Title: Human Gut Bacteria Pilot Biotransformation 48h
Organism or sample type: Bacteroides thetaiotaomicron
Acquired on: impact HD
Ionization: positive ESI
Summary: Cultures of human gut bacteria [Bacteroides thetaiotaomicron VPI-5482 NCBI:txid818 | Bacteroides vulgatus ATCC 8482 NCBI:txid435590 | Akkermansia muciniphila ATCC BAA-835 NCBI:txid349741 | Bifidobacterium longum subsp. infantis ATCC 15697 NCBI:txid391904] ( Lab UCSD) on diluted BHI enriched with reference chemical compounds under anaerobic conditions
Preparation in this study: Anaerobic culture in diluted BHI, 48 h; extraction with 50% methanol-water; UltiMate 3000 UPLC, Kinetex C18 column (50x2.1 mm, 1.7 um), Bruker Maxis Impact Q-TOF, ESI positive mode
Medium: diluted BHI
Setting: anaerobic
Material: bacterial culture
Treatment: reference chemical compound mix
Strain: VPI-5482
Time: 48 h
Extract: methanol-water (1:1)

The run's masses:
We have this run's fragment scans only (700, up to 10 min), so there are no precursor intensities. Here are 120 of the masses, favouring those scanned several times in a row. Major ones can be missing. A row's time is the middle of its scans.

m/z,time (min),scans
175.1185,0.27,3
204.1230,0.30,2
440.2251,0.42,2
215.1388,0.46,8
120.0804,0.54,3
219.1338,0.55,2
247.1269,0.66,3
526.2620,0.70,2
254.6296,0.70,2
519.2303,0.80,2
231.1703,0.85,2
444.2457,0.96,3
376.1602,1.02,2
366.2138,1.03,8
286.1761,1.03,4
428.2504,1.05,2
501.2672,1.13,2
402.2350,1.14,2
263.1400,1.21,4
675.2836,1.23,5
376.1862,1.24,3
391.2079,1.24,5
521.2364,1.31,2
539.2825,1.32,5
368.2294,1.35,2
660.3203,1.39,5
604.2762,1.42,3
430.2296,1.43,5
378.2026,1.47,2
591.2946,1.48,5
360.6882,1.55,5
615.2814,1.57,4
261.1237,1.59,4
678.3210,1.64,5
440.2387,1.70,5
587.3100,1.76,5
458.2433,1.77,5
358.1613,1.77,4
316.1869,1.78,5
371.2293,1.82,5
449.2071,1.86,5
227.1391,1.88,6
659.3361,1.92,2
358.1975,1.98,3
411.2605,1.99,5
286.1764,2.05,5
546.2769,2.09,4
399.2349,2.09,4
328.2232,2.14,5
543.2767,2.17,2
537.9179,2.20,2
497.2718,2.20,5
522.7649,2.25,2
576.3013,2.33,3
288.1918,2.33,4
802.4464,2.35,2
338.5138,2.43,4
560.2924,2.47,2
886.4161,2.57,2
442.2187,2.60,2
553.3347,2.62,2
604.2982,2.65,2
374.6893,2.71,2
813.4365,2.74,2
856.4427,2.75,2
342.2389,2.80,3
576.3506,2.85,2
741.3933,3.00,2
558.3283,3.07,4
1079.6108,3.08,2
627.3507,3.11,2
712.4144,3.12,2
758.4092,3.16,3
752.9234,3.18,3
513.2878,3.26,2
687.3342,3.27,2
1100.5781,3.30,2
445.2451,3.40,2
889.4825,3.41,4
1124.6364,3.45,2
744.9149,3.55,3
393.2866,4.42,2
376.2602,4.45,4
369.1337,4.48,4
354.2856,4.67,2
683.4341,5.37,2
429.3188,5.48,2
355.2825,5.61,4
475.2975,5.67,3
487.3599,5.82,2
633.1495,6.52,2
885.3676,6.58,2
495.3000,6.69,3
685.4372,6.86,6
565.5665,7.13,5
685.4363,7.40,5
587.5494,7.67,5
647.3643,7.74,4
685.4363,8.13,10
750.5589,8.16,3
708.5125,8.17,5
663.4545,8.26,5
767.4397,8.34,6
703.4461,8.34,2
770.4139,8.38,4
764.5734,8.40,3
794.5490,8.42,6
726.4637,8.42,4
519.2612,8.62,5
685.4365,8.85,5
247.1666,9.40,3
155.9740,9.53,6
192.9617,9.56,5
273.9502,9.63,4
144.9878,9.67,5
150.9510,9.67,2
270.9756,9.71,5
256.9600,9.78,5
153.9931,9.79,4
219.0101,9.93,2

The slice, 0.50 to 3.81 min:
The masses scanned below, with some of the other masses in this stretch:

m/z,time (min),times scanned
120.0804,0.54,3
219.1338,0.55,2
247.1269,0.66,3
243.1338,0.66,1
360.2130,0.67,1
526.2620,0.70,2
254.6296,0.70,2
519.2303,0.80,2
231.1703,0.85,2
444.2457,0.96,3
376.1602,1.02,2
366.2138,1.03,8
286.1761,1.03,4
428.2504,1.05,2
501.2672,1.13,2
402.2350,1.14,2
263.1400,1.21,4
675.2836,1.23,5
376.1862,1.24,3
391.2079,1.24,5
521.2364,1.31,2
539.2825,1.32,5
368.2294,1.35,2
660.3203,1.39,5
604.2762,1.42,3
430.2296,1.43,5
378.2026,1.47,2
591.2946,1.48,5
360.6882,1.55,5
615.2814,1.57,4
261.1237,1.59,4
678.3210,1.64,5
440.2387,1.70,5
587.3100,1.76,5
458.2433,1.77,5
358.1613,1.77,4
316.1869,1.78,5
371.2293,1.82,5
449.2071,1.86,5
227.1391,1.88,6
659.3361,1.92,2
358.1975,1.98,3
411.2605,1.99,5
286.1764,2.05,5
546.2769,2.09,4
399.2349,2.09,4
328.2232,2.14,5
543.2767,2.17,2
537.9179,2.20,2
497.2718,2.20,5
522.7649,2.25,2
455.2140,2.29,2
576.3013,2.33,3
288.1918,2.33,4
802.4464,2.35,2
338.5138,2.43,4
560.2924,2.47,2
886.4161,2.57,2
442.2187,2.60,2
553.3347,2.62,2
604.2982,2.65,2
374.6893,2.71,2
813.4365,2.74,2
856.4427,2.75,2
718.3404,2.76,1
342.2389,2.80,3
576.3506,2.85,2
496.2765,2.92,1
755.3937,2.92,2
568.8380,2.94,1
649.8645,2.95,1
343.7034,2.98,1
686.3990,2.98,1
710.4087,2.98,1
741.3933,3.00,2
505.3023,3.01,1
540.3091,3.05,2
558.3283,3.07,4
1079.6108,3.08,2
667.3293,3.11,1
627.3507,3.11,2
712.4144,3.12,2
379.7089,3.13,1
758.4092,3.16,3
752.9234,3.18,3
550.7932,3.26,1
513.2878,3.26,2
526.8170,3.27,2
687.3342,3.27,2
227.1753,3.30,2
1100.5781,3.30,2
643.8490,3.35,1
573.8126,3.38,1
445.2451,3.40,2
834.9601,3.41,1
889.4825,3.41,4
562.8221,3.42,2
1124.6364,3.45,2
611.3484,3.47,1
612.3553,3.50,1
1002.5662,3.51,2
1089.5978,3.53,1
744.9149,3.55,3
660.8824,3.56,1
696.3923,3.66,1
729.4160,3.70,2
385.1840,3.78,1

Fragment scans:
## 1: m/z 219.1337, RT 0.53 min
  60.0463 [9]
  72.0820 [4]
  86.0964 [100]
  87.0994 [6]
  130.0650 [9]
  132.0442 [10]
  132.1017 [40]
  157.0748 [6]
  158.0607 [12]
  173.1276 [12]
Assigned product ions: 173.1276 C8H17N2O2+, 132.1017 C6H14NO2+, 130.0650 C9H8N+, 86.0964 C5H12N+. Likely formula C9H18N2O4 ([M+H]+, ion C9H19N2O4+). Estimated probability 0.99.

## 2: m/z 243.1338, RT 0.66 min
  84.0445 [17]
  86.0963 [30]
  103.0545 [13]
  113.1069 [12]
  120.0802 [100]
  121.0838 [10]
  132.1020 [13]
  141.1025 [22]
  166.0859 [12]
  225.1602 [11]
Assigned product ions: 120.0802 C8H10N+, 86.0963 C5H12N+. Ion formula C11H19N2O4+; adduct and structure open. Estimated probability 0.93.

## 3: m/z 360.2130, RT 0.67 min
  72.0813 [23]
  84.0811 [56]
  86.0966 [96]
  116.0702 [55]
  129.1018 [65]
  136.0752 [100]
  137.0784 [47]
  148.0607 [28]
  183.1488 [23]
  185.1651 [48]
Likely formula C16H29N3O6 ([M+H]+, ion C16H30N3O6+). Estimated probability 0.95.

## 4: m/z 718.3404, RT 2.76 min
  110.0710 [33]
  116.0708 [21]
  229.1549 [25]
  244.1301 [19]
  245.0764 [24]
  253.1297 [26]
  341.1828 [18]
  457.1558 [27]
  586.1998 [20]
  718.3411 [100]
Low-mass fragments fit 116.0708 C5H10NO2+, 110.0710 C5H8N3+. Formula: undetermined. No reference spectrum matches.

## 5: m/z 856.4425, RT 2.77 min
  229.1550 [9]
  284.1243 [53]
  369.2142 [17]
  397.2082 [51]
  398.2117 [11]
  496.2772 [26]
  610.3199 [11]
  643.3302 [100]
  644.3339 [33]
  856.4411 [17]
Likely formula C37H61N9O14 ([M+H]+, ion C37H62N9O14+). Estimated probability 0.85.
Chance of each structure for C37H61N9O14 [M+H]+:
  7% CCC(C)C(NC(=O)C(CCC(=O)O)NC(=O)CNC(=O)C1CCCN1C(=O)C(NC(=O)C(N)CC(N)=O)C(C)C)C(=O)NC(C(=O)NC(CCC(=O)O)C(=O)O)C(C)C (in silico)
  4% CC(C)CC(NC(=O)C(CCC(=O)O)NC(=O)CNC(=O)C1CCCN1C(=O)C(NC(=O)C(N)CC(N)=O)C(C)C)C(=O)NC(C(=O)NC(CCC(=O)O)C(=O)O)C(C)C (in silico)
  89% not listed

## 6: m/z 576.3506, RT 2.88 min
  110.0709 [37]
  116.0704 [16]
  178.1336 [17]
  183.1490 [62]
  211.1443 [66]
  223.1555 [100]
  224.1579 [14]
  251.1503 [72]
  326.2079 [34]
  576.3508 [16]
Fragments: 251.1503 C12H19N4O2+, 223.1555 C11H19N4O+, 211.1443 C11H19N2O2+. Likely formula C28H45N7O6 ([M+H]+, ion C28H46N7O6+). Estimated probability 0.97.

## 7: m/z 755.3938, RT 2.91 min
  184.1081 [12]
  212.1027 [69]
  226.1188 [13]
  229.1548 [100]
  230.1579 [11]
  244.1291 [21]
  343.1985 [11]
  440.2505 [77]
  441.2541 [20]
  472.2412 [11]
Likely formula C33H54N8O12 ([M+H]+, ion C33H55N8O12+). Estimated probability 0.94.

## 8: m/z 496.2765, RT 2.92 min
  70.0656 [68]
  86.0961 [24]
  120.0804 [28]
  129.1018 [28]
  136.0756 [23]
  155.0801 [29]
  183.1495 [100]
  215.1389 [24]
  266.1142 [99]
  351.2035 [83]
Fragments: 183.1495 C10H19N2O+, 129.1018 C6H13N2O+, 70.0656 C4H8N+. Likely formula C23H37N5O7 ([M+H]+, ion C23H38N5O7+). Estimated probability 0.78.
Chance of each structure for C23H37N5O7 [M+H]+:
  9% CCC(C)C(NC(=O)C1CCCN1C(=O)CNC(=O)C1CCC(=O)N1)C(=O)NC(C(=O)O)C(C)C (in silico)
  3% CC(C)CC(NC(=O)C1CCCN1C(=O)CNC(=O)C1CCC(=O)N1)C(=O)NC(C(=O)O)C(C)C (in silico)
  88% not listed

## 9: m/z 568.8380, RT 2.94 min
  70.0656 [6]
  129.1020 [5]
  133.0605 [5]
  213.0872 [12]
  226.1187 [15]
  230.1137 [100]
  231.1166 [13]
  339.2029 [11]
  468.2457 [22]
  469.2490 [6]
Low-mass fragments fit 129.1020 C6H13N2O+, 70.0656 C4H8N+. Formula: undetermined. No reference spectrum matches.

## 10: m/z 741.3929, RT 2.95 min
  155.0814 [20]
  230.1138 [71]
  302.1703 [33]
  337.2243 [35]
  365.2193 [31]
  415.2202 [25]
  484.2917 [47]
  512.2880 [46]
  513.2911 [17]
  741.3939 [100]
Peaks explained: 415.2202 C19H27N8O3+, 302.1703 C13H24N3O5+, 155.0814 C7H11N2O2+. Tentatively CCC(C)C(NC(=O)C1CCCN1C(=O)CNC(=O)C1CCCN1C(=O)C(N)Cc1ccccc1)C(=O)N1CCCC1C(=O)NC(CC(N)=O)C(=O)O or a related isomer (C36H52N8O9, [M+H]+). Estimated probability 0.52.

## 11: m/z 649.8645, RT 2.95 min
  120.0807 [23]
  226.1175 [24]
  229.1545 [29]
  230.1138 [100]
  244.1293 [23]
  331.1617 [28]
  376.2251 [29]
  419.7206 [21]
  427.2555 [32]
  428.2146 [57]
Low-mass fragments fit 120.0807 C8H10N+. Formula: undetermined. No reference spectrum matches.

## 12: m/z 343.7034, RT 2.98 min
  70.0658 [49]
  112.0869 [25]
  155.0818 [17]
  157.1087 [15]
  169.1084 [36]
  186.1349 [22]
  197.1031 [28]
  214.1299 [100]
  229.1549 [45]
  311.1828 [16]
Low-mass fragments fit 112.0869 C5H10N3+. Formula: undetermined. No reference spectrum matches.

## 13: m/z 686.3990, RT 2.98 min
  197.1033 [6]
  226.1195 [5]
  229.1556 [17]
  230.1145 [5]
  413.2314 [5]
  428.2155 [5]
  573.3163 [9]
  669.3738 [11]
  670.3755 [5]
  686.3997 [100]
Assigned ions: 669.3738 C33H49N8O7+, 197.1033 C8H13N4O2+. Ion formula C33H52N9O7+; adduct and structure open. Estimated probability 0.99.

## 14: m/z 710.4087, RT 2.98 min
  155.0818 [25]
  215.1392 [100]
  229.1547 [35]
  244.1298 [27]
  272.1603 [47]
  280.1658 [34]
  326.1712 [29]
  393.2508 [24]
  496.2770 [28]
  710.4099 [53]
Tentatively CC(C)CC(NC(=O)C(NC(=O)C1CCCN1C(=O)C(N)CCC(=O)O)C(C)C)C(=O)NCC(=O)N1CCCC1C(=O)NC(C(=O)O)C(C)C or a related isomer (C33H55N7O10, [M+H]+). Estimated probability 0.51.
Chance of each structure for C33H55N7O10 [M+H]+:
  35% CC(C)CC(NC(=O)C(NC(=O)C1CCCN1C(=O)C(N)CCC(=O)O)C(C)C)C(=O)NCC(=O)N1CCCC1C(=O)NC(C(=O)O)C(C)C
  65% not listed

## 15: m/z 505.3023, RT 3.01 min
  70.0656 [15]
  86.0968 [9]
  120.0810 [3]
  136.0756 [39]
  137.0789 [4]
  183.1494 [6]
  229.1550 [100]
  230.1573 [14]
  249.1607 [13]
Fragments: 229.1550 C11H21N2O3+, 136.0756 C8H10NO+, 70.0656 C4H8N+. Tentatively CCC(C)C(NC(=O)C1CCCN1C(=O)C(NC(=O)C(N)Cc1ccc(O)cc1)C(C)CC)C(=O)O or a related isomer (C26H40N4O6, [M+H]+). Estimated probability 0.53.

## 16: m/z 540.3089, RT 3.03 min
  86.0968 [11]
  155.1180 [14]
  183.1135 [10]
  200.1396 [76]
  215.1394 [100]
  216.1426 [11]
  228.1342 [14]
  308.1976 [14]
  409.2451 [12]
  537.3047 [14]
Low-mass fragments fit 155.1180 C8H15N2O+, 86.0968 C5H12N+. Formula: undetermined. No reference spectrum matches.

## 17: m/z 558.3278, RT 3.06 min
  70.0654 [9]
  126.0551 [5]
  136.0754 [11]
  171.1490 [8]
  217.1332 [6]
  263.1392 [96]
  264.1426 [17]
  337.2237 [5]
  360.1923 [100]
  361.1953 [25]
Assigned product ions: 360.1923 C19H26N3O4+, 263.1392 C14H19N2O3+, 136.0754 C8H10NO+. Likely CC(C)C(N)C(=O)NC(C(=O)N1CCCC1C(=O)N1CCCC1C(=O)NC(Cc1ccccc1)C(=O)O)C(C)C or a close isomer (C29H43N5O6, [M+H]+). Estimated probability 0.78. Class: Polypeptides.

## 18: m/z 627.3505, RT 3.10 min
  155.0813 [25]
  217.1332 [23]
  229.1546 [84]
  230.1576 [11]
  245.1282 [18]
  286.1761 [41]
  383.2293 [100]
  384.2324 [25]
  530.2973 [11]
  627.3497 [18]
Fragment formulas: 383.2293 C18H31N4O5+, 286.1761 C13H24N3O4+, 229.1546 C11H21N2O3+, 155.0813 C7H11N2O2+. Likely Isoleucine, L-prolyl-phenylalanyl-prolylglycyl-prolyl-, CCC(C)C(NC(=O)C1CCCN1C(=O)CNC(=O)C1CCCN1C(=O)C(Cc1ccccc1)NC(=O)C1CCCN1)C(=O)O or a close isomer (C32H46N6O7, [M+H]+). Estimated probability 0.71. Class: Polypeptides.

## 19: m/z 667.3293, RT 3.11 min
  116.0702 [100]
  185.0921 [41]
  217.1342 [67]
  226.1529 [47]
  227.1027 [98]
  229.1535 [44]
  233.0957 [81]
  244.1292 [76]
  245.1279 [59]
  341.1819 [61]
Ion formula probably C30H47N6O11+. The call may need more than this one scan. Estimated probability 0.53.

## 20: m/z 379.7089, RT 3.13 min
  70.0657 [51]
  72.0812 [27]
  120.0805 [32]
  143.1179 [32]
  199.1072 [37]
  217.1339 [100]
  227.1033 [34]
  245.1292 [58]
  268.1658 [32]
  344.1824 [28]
Low-mass fragments fit 143.1179 C7H15N2O+, 120.0805 C8H10N+, 72.0812 C4H10N+, 70.0657 C4H8N+. Formula: undetermined. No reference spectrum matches.

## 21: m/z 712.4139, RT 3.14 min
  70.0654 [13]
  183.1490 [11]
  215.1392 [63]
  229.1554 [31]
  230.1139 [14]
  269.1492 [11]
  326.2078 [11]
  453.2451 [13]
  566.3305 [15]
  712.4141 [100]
Low-mass fragments fit 70.0654 C4H8N+. Formula: undetermined. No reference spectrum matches.

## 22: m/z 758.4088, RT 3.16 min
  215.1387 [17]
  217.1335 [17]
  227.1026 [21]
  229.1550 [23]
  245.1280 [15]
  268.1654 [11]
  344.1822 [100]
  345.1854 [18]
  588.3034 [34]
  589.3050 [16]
Peaks explained: 229.1550 C11H21N2O3+, 227.1026 C10H15N2O4+. Likely formula C37H55N7O10 ([M+H]+, ion C37H56N7O10+). Estimated probability 0.85. Class: Carboxylic acids and derivatives.
Chance of each structure for C37H55N7O10 [M+H]+:
  22% CC(NC(=O)C(N)C(C)C)C(=O)N1CCCC1C(=O)NC(Cc1ccccc1)C(=O)N1CCCC1C(=O)NC(CCC(=O)O)C(=O)NC(C(=O)O)C(C)C (in silico)
  78% not listed

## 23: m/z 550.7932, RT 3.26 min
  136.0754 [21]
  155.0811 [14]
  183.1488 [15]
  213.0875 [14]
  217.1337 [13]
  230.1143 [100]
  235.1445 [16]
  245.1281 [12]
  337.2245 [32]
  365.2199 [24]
Low-mass fragments fit 155.0811 C7H11N2O2+, 136.0754 C8H10NO+. Formula: undetermined. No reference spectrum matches.

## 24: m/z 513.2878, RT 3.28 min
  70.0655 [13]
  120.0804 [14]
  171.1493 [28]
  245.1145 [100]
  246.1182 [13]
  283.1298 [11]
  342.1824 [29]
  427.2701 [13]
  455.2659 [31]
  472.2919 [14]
Low-mass fragments fit 171.1493 C9H19N2O+, 120.0804 C8H10N+, 70.0655 C4H8N+. Formula: undetermined. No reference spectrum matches.

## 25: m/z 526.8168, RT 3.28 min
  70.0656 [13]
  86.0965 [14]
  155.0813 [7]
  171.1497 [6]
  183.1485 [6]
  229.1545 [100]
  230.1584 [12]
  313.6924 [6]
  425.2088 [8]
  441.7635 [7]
Low-mass fragments fit 171.1497 C9H19N2O+, 155.0813 C7H11N2O2+, 86.0965 C5H12N+, 70.0656 C4H8N+. Formula: undetermined. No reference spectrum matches.

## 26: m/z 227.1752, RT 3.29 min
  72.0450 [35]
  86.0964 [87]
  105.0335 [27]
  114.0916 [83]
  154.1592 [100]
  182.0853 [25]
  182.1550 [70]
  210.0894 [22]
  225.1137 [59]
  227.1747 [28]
Assigned product ions: 154.1592 C10H20N+, 114.0916 C6H12NO+, 105.0335 C7H5O+, 86.0964 C5H12N+, 72.0450 C3H6NO+. Ion formula C12H23N2O2+; adduct and structure open. Estimated probability 1.00.

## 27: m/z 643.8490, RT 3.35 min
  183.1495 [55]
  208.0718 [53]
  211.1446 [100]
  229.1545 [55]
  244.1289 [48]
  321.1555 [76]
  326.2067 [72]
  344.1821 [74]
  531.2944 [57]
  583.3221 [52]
Formula: undetermined. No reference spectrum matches.

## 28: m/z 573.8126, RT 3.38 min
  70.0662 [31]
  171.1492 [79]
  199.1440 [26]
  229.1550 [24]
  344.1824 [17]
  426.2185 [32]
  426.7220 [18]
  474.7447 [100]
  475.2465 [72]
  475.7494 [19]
Low-mass fragments fit 171.1492 C9H19N2O+. Formula: undetermined. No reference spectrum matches.

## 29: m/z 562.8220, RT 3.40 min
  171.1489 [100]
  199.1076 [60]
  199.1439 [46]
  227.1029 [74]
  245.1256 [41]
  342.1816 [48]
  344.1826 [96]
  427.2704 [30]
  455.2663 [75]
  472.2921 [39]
Low-mass fragments fit 171.1489 C9H19N2O+. Formula: undetermined. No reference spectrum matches.

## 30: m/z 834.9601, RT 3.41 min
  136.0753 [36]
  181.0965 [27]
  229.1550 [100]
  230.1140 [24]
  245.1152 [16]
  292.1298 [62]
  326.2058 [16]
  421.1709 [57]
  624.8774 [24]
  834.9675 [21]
Low-mass fragments fit 136.0753 C8H10NO+. Formula: undetermined. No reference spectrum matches.

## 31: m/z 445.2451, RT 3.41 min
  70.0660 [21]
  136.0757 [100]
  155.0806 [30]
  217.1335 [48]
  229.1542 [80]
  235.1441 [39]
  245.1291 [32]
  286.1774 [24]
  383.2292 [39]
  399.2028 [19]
Mass differences fit C2H6O to 399.2028. Low-mass fragments fit 136.0757 C8H10NO+. Formula: undetermined. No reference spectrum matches.

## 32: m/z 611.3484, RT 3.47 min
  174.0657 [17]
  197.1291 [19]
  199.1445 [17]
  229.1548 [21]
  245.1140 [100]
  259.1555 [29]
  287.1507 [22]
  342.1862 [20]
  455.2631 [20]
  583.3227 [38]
Formula: undetermined. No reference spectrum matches.

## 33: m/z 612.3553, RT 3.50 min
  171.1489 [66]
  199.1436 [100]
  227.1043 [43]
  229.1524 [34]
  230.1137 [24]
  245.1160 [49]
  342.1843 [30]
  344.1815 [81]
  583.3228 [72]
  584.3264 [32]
Low-mass fragments fit 171.1489 C9H19N2O+. Formula: undetermined. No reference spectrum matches.

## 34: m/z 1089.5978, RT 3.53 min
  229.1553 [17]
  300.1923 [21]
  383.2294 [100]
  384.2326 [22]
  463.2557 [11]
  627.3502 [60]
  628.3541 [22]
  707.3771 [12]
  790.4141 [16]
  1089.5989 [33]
Tentatively CCC(C)C(NC(=O)C1CCCN1C(=O)CNC(=O)C1CCCN1C(=O)C(Cc1ccccc1)NC(=O)C1CCCN1C(=O)C(Cc1ccc(O)cc1)NC(=O)C(NC(=O)C(CC(C)C)NC(=O)C(N)CO)C(C)C)C(=O)O or a related isomer (C55H80N10O13, [M+H]+). Estimated probability 0.50.

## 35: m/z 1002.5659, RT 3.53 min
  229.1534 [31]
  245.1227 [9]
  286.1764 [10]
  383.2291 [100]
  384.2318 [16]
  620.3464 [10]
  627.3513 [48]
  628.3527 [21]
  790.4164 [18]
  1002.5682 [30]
Likely formula C52H75N9O11 ([M+H]+, ion C52H76N9O11+). Estimated probability 0.86.

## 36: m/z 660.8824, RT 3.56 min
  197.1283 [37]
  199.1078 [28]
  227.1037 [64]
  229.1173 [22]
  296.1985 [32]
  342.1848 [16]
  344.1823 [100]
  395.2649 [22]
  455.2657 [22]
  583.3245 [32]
Formula: undetermined. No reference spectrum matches.

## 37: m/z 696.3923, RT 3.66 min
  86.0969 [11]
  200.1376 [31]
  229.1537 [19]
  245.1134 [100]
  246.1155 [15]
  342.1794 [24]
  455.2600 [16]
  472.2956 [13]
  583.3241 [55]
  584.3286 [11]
Low-mass fragments fit 86.0969 C5H12N+. Formula: undetermined. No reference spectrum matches.

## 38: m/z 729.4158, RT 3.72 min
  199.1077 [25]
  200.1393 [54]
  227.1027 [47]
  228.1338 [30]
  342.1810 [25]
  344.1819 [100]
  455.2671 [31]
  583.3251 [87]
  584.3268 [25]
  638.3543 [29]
Formula: undetermined. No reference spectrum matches.

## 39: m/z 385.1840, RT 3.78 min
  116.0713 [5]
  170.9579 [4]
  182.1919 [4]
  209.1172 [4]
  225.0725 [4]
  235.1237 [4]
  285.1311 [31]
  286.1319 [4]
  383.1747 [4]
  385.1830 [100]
Formula: undetermined. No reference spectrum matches.

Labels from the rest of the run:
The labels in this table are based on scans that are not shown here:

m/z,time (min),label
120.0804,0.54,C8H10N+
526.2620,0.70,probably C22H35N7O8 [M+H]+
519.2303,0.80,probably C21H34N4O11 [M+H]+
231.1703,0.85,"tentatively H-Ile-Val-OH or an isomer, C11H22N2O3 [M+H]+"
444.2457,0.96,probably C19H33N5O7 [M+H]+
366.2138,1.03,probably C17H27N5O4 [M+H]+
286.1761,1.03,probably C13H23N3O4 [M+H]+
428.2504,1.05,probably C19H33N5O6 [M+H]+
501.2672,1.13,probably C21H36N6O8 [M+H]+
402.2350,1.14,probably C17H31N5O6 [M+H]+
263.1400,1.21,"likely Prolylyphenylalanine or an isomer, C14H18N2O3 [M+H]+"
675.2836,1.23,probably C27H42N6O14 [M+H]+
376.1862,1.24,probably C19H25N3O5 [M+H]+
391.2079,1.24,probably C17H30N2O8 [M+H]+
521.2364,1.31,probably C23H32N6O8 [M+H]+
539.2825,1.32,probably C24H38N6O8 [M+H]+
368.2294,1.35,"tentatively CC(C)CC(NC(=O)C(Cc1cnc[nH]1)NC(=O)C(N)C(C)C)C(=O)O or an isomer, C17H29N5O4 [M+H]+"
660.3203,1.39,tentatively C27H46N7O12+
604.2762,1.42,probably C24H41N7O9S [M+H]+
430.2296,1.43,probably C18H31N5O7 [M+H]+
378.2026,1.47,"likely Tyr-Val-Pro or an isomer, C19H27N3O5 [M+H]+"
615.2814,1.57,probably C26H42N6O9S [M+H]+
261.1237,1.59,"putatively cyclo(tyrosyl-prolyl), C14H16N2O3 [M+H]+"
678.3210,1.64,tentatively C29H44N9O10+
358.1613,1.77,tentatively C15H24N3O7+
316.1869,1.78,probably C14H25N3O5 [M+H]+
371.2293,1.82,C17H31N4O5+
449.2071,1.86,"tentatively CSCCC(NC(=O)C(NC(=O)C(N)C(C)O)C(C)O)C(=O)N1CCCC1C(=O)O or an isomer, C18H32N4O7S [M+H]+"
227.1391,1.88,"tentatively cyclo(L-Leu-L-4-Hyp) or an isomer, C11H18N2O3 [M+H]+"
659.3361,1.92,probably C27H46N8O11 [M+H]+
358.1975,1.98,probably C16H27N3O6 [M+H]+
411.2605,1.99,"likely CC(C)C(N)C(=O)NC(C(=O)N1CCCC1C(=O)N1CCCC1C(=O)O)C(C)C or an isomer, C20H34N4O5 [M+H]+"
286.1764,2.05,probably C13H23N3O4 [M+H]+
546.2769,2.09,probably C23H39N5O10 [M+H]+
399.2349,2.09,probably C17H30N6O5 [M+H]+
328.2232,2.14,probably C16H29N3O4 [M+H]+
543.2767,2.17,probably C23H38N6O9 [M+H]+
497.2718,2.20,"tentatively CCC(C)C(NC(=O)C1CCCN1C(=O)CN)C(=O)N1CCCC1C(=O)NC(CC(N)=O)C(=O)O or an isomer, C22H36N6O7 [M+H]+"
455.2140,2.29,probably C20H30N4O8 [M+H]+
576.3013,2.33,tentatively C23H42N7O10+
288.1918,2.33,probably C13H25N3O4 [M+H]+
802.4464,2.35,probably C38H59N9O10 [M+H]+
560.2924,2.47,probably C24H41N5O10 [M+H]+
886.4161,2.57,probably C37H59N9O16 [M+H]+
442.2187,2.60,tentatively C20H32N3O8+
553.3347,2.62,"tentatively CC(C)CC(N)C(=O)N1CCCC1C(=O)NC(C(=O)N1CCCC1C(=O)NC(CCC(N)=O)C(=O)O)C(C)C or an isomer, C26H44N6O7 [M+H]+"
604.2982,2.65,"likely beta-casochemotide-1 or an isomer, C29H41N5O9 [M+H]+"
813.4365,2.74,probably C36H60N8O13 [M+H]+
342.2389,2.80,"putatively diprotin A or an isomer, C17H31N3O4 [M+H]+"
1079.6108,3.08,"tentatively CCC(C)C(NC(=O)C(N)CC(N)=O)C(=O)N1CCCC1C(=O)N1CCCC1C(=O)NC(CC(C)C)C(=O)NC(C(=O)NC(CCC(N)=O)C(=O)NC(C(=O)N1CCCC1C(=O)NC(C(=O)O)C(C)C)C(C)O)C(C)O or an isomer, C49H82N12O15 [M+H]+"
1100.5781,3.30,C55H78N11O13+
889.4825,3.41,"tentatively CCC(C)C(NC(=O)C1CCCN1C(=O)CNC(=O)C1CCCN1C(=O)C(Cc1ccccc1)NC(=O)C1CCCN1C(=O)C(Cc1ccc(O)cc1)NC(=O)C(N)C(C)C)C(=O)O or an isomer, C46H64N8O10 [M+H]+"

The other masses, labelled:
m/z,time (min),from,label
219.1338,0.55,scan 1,probably C9H18N2O4 [M+H]+
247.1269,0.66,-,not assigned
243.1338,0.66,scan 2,C11H19N2O4+
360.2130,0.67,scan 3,probably C16H29N3O6 [M+H]+
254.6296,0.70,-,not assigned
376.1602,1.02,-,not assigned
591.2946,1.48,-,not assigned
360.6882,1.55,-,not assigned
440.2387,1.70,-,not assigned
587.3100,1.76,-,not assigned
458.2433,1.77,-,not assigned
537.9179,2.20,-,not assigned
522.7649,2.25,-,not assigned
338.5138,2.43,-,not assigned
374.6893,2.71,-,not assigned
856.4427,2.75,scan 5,probably C37H61N9O14 [M+H]+
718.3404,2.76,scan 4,not assigned
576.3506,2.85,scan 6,probably C28H45N7O6 [M+H]+
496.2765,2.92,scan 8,probably C23H37N5O7 [M+H]+
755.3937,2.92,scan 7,probably C33H54N8O12 [M+H]+
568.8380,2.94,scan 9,not assigned
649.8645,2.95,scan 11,not assigned
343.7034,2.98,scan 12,not assigned
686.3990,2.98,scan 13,C33H52N9O7+
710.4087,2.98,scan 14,"tentatively CC(C)CC(NC(=O)C(NC(=O)C1CCCN1C(=O)C(N)CCC(=O)O)C(C)C)C(=O)NCC(=O)N1CCCC1C(=O)NC(C(=O)O)C(C)C or an isomer, C33H55N7O10 [M+H]+"
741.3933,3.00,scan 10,"tentatively CCC(C)C(NC(=O)C1CCCN1C(=O)CNC(=O)C1CCCN1C(=O)C(N)Cc1ccccc1)C(=O)N1CCCC1C(=O)NC(CC(N)=O)C(=O)O or an isomer, C36H52N8O9 [M+H]+"
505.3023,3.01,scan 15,"tentatively CCC(C)C(NC(=O)C1CCCN1C(=O)C(NC(=O)C(N)Cc1ccc(O)cc1)C(C)CC)C(=O)O or an isomer, C26H40N4O6 [M+H]+"
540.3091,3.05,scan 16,not assigned
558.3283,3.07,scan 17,"likely CC(C)C(N)C(=O)NC(C(=O)N1CCCC1C(=O)N1CCCC1C(=O)NC(Cc1ccccc1)C(=O)O)C(C)C or an isomer, C29H43N5O6 [M+H]+"
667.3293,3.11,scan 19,tentatively C30H47N6O11+
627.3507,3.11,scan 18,"likely Isoleucine, L-prolyl-phenylalanyl-prolylglycyl-prolyl- or an isomer, C32H46N6O7 [M+H]+"
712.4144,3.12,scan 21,not assigned
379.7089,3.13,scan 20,not assigned
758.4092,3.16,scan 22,probably C37H55N7O10 [M+H]+
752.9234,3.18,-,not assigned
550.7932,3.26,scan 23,not assigned
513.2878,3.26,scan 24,not assigned
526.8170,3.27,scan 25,not assigned
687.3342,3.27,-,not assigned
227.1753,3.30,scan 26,C12H23N2O2+
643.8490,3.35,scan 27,not assigned
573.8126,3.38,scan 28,not assigned
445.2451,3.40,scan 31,not assigned
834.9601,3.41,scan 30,not assigned
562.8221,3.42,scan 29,not assigned
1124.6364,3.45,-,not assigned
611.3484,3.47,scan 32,not assigned
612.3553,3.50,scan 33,not assigned
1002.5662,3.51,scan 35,probably C52H75N9O11 [M+H]+
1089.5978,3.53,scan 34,"tentatively CCC(C)C(NC(=O)C1CCCN1C(=O)CNC(=O)C1CCCN1C(=O)C(Cc1ccccc1)NC(=O)C1CCCN1C(=O)C(Cc1ccc(O)cc1)NC(=O)C(NC(=O)C(CC(C)C)NC(=O)C(N)CO)C(C)C)C(=O)O or an isomer, C55H80N10O13 [M+H]+"
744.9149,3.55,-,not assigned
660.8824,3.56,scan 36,not assigned
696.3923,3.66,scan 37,not assigned
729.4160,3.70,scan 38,not assigned
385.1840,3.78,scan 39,not assigned